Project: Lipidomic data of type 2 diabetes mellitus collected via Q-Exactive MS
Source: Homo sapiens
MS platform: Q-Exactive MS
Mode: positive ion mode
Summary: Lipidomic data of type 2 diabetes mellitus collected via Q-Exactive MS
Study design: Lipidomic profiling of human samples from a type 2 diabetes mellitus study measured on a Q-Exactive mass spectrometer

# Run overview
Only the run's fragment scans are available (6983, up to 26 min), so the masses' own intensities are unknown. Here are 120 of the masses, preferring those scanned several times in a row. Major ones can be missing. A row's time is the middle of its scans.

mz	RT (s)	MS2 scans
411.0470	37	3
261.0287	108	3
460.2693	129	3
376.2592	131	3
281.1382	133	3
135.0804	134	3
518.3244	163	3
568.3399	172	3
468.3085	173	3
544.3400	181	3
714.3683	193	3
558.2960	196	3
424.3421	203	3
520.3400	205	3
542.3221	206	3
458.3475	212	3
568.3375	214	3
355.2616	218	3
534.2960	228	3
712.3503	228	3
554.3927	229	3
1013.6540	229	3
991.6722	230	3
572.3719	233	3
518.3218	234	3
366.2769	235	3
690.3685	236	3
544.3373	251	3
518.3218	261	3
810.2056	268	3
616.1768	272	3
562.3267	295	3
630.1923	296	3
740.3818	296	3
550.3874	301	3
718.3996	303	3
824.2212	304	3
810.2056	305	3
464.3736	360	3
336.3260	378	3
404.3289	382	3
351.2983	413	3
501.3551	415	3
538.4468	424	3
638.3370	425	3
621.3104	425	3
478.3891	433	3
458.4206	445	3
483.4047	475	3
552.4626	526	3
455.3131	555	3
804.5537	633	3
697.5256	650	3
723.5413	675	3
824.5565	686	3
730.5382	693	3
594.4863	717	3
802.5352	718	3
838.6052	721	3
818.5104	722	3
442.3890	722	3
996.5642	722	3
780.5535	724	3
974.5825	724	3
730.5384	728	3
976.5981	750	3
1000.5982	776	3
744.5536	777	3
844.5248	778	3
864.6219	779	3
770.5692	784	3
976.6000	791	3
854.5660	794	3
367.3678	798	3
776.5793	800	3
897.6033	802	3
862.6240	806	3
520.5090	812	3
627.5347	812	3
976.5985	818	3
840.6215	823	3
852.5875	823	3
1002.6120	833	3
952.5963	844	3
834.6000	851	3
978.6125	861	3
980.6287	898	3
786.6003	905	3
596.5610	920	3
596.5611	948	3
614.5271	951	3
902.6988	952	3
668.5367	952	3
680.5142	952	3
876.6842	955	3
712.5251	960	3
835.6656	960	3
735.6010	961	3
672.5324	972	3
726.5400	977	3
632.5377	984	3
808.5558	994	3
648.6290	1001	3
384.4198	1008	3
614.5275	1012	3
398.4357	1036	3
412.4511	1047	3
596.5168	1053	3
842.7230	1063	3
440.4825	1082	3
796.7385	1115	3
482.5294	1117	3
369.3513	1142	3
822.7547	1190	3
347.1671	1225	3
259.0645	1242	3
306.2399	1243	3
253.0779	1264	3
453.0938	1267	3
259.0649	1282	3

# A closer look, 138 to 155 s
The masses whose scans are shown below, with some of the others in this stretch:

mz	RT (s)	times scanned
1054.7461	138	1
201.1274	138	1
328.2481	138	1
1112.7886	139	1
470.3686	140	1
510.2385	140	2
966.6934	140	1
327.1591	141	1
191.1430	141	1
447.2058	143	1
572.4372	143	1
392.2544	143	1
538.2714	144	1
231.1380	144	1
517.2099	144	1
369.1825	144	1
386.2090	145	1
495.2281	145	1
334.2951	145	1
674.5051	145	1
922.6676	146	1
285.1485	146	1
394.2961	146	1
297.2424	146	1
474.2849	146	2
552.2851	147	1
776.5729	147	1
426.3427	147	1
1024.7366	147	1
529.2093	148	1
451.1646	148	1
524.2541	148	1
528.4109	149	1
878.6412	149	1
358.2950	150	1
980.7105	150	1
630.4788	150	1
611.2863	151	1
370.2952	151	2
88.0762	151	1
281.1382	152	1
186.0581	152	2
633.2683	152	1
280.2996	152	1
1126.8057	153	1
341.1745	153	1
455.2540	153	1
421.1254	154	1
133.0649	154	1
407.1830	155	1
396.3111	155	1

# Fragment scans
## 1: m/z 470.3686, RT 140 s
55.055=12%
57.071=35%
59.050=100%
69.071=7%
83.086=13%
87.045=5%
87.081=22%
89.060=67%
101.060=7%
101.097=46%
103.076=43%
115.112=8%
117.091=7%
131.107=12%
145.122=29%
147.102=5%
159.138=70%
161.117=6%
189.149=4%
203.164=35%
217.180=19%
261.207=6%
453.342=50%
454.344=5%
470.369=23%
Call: Ion C23H52NO8+, likely [M+NH4]+ of C23H48O8; structure open. Class: Organooxygen compounds.
Peaks:
  55.055 C4H7+
  57.071 C4H9+
  59.050 C3H7O+
  69.071 C5H9+
  83.086 C6H11+
  87.045 C4H7O2+
  87.081 C5H11O+
  89.060 C4H9O2+
  101.060 C5H9O2+
  101.097 C6H13O+
  103.076 C5H11O2+
  115.112 C7H15O+
  117.091 C6H13O2+
  131.107 C7H15O2+
  145.122 C8H17O2+
  147.102 C7H15O3+
  159.138 C9H19O2+
  161.117 C8H17O3+
  189.149 C10H21O3+
  203.164 C11H23O3+
  217.180 C12H25O3+
  453.342 C23H49O8+
  470.369 C23H52NO8+ precursor
Ranked candidates for C23H48O8 [M+NH4]+:
  CCCCOCCCOCCOCCOCCOCCOCCOCCOCCCC (in silico) (0.08)
  CCCCCOCCOCCOCCOCCOCCOCCOCCOCCCC (0.04)
  something else (0.88)

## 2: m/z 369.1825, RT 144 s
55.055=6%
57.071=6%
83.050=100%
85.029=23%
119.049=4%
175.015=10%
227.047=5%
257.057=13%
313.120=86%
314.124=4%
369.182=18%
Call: Small ions: 85.029 C4H5O2+, 83.050 C5H7O+. No confident formula. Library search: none.

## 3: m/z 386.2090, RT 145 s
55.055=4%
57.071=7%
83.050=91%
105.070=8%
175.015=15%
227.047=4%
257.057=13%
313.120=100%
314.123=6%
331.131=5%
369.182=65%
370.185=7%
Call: Tentative composition C19H33NO5P+.
Peaks:
  55.055 C4H7+
  57.071 C4H9+
  83.050 C5H7O+
  105.070 C8H9+
  175.015 C6H8O4P+
  227.047 C10H12O4P+
  369.182 C19H30O5P+

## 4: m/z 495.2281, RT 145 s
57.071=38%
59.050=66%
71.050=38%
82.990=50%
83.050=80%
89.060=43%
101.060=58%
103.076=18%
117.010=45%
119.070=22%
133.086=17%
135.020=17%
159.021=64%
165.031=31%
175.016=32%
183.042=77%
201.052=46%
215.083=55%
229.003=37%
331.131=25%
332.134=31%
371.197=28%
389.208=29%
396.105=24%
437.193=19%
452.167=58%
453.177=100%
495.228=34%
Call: Small ions: 133.086 C6H13O3+, 119.070 C5H11O3+, 103.076 C5H11O2+, 101.060 C5H9O2+, 89.060 C4H9O2+, 83.050 C5H7O+, 71.050 C4H7O+. Often a marker: 133.086 (polyethylene glycol unit), 89.060 (polyethylene glycol unit); isomers are possible. No confident formula. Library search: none.

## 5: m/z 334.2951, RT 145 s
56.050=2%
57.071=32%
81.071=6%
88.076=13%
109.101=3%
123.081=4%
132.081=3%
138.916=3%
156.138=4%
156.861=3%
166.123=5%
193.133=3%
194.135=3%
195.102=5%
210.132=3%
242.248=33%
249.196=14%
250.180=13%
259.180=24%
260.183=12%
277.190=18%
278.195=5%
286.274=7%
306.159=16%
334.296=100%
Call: The ion is C18H40NO4+. This scan alone may not settle the call.

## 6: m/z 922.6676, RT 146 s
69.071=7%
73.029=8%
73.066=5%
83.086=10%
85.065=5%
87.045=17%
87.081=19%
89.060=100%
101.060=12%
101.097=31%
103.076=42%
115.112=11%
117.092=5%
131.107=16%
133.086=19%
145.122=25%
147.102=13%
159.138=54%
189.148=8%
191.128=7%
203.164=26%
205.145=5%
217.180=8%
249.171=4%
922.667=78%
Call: Tentative composition C45H96NO17+.
Peaks:
  69.071 C5H9+
  73.029 C3H5O2+
  73.066 C4H9O+
  83.086 C6H11+
  85.065 C5H9O+
  87.045 C4H7O2+
  87.081 C5H11O+
  89.060 C4H9O2+
  101.060 C5H9O2+
  101.097 C6H13O+
  103.076 C5H11O2+
  115.112 C7H15O+
  117.092 C6H13O2+
  131.107 C7H15O2+
  133.086 C6H13O3+
  145.122 C8H17O2+
  147.102 C7H15O3+
  159.138 C9H19O2+
  189.148 C10H21O3+
  191.128 C9H19O4+
  203.164 C11H23O3+
  205.145 C10H21O4+
  217.180 C12H25O3+
  249.171 C12H25O5+
  922.667 C45H96NO17+ precursor

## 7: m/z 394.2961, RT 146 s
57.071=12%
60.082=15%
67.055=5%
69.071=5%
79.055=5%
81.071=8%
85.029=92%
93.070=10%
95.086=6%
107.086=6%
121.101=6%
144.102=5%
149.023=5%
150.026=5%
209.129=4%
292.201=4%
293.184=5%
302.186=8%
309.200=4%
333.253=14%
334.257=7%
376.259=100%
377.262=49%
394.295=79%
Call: Tentative composition C23H40NO4+.

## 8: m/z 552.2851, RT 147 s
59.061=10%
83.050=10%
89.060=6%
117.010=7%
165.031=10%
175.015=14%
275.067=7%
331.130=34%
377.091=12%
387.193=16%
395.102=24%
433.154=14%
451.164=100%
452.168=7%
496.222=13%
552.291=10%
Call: Small ions: 89.060 C4H9O2+, 83.050 C5H7O+. No confident formula. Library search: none.

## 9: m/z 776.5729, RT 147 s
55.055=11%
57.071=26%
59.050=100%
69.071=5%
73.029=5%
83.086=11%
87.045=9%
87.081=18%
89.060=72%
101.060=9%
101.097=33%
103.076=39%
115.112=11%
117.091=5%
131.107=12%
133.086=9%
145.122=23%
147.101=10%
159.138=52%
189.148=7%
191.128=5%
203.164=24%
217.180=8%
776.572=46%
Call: Ion C38H82NO14+, likely [M+NH4]+ of C38H78O14; structure open.
Peaks:
  55.055 C4H7+
  57.071 C4H9+
  59.050 C3H7O+
  69.071 C5H9+
  73.029 C3H5O2+
  83.086 C6H11+
  87.045 C4H7O2+
  87.081 C5H11O+
  89.060 C4H9O2+
  101.060 C5H9O2+
  101.097 C6H13O+
  103.076 C5H11O2+
  115.112 C7H15O+
  117.091 C6H13O2+
  131.107 C7H15O2+
  133.086 C6H13O3+
  145.122 C8H17O2+
  147.101 C7H15O3+
  159.138 C9H19O2+
  191.128 C9H19O4+
  203.164 C11H23O3+
  217.180 C12H25O3+
  776.572 C38H82NO14+ precursor

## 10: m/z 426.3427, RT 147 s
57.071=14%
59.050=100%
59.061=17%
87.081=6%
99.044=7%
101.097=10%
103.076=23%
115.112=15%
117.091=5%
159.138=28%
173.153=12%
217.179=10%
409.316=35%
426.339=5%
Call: Ion C21H48NO7+, likely [M+NH4]+ of C21H44O7; structure open. Class: Organooxygen compounds.
Peaks:
  57.071 C4H9+
  59.050 C3H7O+
  87.081 C5H11O+
  99.044 C5H7O2+
  101.097 C6H13O+
  103.076 C5H11O2+
  115.112 C7H15O+
  117.091 C6H13O2+
  159.138 C9H19O2+
  173.153 C10H21O2+
  426.339 C21H48NO7+ precursor

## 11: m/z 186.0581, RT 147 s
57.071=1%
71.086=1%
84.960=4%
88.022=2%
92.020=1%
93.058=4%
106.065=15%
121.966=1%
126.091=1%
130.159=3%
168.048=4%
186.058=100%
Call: Tentative composition C8H12NO2S+.
Peaks:
  57.071 C4H9+
  71.086 C5H11+
  88.022 C3H6NS+
  93.058 C6H7N+•
  106.065 C7H8N+
  126.091 C7H12NO+
  168.048 C8H10NOS+
  186.058 C8H12NO2S+ precursor

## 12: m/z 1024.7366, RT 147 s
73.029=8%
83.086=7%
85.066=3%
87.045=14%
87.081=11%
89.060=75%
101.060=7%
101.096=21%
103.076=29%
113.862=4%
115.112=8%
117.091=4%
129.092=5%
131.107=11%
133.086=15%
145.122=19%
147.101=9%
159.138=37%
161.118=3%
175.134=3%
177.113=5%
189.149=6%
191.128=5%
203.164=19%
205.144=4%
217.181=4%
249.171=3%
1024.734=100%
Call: Small ions: 133.086 C6H13O3+, 131.107 C7H15O2+, 129.092 C7H13O2+, 117.091 C6H13O2+, 115.112 C7H15O+, 103.076 C5H11O2+, 101.096 C6H13O+, 101.060 C5H9O2+, 89.060 C4H9O2+, 87.081 C5H11O+, 87.045 C4H7O2+, 83.086 C6H11+, 73.029 C3H5O2+. Often a marker: 133.086 (polyethylene glycol unit), 89.060 (polyethylene glycol unit); isomers are possible. No confident formula. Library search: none.

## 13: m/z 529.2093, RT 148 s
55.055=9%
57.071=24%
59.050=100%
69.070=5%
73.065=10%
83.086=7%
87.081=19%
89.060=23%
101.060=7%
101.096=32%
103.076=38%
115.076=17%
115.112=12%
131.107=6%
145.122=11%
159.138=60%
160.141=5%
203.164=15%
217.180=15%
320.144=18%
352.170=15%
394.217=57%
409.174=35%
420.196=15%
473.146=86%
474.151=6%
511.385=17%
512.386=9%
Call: Small ions: 131.107 C7H15O2+, 115.112 C7H15O+, 115.076 C6H11O2+, 103.076 C5H11O2+, 101.096 C6H13O+, 101.060 C5H9O2+, 89.060 C4H9O2+, 87.081 C5H11O+, 83.086 C6H11+, 73.065 C4H9O+, 69.070 C5H9+. Often a marker: 89.060 (polyethylene glycol unit); isomers are possible. No confident formula. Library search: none.

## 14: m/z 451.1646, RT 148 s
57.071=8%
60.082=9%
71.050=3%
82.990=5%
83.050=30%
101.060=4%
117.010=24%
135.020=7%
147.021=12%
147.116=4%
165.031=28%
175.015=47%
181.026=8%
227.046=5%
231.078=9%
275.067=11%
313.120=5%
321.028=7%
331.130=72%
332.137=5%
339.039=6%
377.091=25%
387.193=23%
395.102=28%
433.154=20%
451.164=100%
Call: Tentative composition C19H33O8P2+.
Peaks:
  57.071 C4H9+
  71.050 C4H7O+
  82.990 H4O3P+
  83.050 C5H7O+
  101.060 C5H9O2+
  135.020 C4H8O3P+
  147.021 C5H8O3P+
  147.116 C11H15+
  165.031 C5H10O4P+
  175.015 C6H8O4P+
  181.026 C5H10O5P+
  231.078 C10H16O4P+
  313.120 C15H22O5P+
  395.102 C15H25O8P2+
  433.154 C19H31O7P2+
  451.164 C19H33O8P2+ precursor

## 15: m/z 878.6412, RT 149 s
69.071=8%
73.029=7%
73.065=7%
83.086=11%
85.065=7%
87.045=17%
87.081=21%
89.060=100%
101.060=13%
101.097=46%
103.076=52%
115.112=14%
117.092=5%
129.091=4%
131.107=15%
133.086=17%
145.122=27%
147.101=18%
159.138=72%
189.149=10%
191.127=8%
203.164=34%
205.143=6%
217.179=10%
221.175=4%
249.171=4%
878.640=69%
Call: Small ions: 133.086 C6H13O3+, 131.107 C7H15O2+, 117.092 C6H13O2+, 115.112 C7H15O+, 103.076 C5H11O2+, 101.097 C6H13O+, 101.060 C5H9O2+, 89.060 C4H9O2+, 87.081 C5H11O+, 87.045 C4H7O2+, 85.065 C5H9O+, 83.086 C6H11+, 73.065 C4H9O+, 73.029 C3H5O2+, 69.071 C5H9+. Often a marker: 133.086 (polyethylene glycol unit), 89.060 (polyethylene glycol unit); isomers are possible. No confident formula. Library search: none.

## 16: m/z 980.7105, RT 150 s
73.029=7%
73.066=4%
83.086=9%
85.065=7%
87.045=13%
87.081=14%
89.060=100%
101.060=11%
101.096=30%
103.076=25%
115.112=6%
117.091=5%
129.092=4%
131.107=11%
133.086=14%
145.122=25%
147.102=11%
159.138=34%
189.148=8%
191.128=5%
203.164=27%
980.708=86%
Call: Small ions: 147.102 C7H15O3+, 145.122 C8H17O2+, 133.086 C6H13O3+, 131.107 C7H15O2+, 117.091 C6H13O2+, 115.112 C7H15O+, 103.076 C5H11O2+, 101.096 C6H13O+, 101.060 C5H9O2+, 89.060 C4H9O2+, 87.081 C5H11O+, 87.045 C4H7O2+, 85.065 C5H9O+, 83.086 C6H11+, 73.029 C3H5O2+. Often a marker: 89.060 (polyethylene glycol unit); isomers are possible. No confident formula. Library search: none.

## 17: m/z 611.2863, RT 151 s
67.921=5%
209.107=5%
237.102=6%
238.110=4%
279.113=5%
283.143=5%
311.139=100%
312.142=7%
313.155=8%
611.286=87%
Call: The ion is C35H39N4O6+.

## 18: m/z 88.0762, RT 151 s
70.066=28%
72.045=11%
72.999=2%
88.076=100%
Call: Ion C4H10NO+, likely [M+H]+ of C4H9NO; structure open.
Peaks:
  70.066 C4H8N+
  72.045 C3H6NO+
  88.076 C4H10NO+ precursor

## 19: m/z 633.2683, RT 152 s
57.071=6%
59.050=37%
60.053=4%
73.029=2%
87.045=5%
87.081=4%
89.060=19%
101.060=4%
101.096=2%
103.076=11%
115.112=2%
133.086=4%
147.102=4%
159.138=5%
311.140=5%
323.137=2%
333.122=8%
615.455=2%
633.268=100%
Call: Tentatively C=CC1=C(C)C(C=c2[nH]c(=Cc3[nH]c(C=C4NC(=O)C(C)=C4CCC(=O)OC)c(CCC(=O)OC)c3C)c(C)c2C=C)=NC1=O or a related isomer (C35H38N4O6, [M+Na]+). Class: Tetrapyrroles and derivatives. Another ion of the same compound would help confirm this.
Peaks:
  57.071 C4H9+
  59.050 C3H7O+
  73.029 C3H5O2+
  87.045 C4H7O2+
  87.081 C5H11O+
  101.060 C5H9O2+
  101.096 C6H13O+
  103.076 C5H11O2+
  115.112 C7H15O+
  147.102 C7H15O3+
  159.138 C9H19O2+
  311.140 C18H19N2O3+
  323.137 C17H20N2NaO3+
  333.122 C18H18N2NaO3+
  633.268 C35H38N4NaO6+ precursor

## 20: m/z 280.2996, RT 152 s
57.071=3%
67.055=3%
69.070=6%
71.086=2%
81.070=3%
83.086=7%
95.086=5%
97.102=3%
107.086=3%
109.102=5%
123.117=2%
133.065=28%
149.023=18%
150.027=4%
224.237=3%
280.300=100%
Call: Small ions: 123.117 C9H15+, 109.102 C8H13+, 97.102 C7H13+, 95.086 C7H11+, 83.086 C6H11+, 81.070 C6H9+, 71.086 C5H11+, 69.070 C5H9+, 67.055 C5H7+, 57.071 C4H9+. No confident formula. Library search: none.

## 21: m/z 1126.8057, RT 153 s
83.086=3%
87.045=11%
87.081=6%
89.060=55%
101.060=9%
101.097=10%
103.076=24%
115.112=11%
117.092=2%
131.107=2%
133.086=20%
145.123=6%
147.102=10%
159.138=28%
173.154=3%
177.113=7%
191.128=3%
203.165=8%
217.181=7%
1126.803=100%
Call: Small ions: 173.154 C10H21O2+, 159.138 C9H19O2+, 147.102 C7H15O3+, 145.123 C8H17O2+, 133.086 C6H13O3+, 115.112 C7H15O+, 103.076 C5H11O2+, 101.097 C6H13O+, 101.060 C5H9O2+, 89.060 C4H9O2+, 87.081 C5H11O+, 87.045 C4H7O2+. Often a marker: 133.086 (polyethylene glycol unit), 89.060 (polyethylene glycol unit); isomers are possible. No confident formula. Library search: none.

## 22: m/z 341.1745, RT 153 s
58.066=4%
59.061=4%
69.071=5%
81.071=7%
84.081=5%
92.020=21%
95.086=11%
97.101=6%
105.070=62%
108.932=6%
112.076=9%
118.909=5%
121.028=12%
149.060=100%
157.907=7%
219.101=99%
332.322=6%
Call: Ion C21H25O4+, likely [M+H]+ of C21H24O4; structure open.
Peaks:
  69.071 C5H9+
  81.071 C6H9+
  95.086 C7H11+
  97.101 C7H13+
  105.070 C8H9+
  121.028 C7H5O2+
  149.060 C9H9O2+
  219.101 C13H15O3+
Ranked candidates for C21H24O4 [M+H]+:
  1,5-bis(4-ethoxyphenyl)pentane-1,5-dione, CCOc1ccc(C(=O)CCCC(=O)c2ccc(OCC)cc2)cc1 (0.22)
  CCOc1ccc(C(=O)CC(C)C(=O)c2ccc(OCC)cc2)cc1 (in silico) (0.03)
  something else (0.75)

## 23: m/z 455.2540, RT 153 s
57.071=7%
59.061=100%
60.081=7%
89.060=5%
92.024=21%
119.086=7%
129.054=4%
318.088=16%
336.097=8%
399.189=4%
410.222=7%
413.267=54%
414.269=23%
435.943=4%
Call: Small ions: 119.086 C9H11+, 89.060 C4H9O2+, 60.081 C3H10N+, 57.071 C4H9+. No confident formula. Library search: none.

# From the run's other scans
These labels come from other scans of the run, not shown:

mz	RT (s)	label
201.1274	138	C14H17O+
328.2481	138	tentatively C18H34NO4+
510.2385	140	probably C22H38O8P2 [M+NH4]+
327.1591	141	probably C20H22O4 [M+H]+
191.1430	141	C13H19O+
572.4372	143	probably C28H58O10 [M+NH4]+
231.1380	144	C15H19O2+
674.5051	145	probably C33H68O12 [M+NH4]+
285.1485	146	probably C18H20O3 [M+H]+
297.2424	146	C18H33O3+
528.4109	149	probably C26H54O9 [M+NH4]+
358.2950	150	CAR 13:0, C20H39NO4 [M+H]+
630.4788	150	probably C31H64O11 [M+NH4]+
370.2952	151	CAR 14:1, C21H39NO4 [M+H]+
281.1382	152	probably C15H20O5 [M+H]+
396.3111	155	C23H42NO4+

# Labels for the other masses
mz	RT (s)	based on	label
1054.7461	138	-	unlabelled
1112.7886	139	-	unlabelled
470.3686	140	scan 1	probably C23H48O8 [M+NH4]+
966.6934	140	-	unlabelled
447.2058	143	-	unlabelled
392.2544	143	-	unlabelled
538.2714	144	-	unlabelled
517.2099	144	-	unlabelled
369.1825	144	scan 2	unlabelled
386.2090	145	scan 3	tentatively C19H33NO5P+
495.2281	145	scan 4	unlabelled
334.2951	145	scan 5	probably C18H40NO4+
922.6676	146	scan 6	tentatively C45H96NO17+
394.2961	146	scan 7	tentatively C23H40NO4+
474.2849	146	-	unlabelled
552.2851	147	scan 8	unlabelled
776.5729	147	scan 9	probably C38H78O14 [M+NH4]+
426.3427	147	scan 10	probably C21H44O7 [M+NH4]+
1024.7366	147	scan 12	unlabelled
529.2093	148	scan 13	unlabelled
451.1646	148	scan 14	tentatively C19H33O8P2+
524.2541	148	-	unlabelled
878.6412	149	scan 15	unlabelled
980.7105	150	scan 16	unlabelled
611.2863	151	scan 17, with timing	probably [M+H]+ of the molecule that gives 633.2683 (C35H38N4O6)
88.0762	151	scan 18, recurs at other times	probably C4H9NO [M+H]+ (perhaps background, or a peak's tail)
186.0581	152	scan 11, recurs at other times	tentatively C8H12NO2S+ (perhaps background, or a peak's tail)
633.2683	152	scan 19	tentatively C=CC1=C(C)C(C=c2[nH]c(=Cc3[nH]c(C=C4NC(=O)C(C)=C4CCC(=O)OC)c(CCC(=O)OC)c3C)c(C)c2C=C)=NC1=O or an isomer, C35H38N4O6 [M+Na]+
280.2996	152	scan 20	unlabelled
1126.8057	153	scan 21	unlabelled
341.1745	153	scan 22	probably C21H24O4 [M+H]+
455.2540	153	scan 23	unlabelled
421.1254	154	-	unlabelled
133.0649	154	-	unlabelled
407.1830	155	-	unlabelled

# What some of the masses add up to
- At 152 s, 2 masses probably come from one molecule, tentatively C=CC1=C(C)C(C=c2[nH]c(=Cc3[nH]c(C=C4NC(=O)C(C)=C4CCC(=O)OC)c(CCC(=O)OC)c3C)c(C)c2C=C)=NC1=O or an isomer (C35H38N4O6): 633.2683 [M+Na]+ and 611.2863 [M+H]+.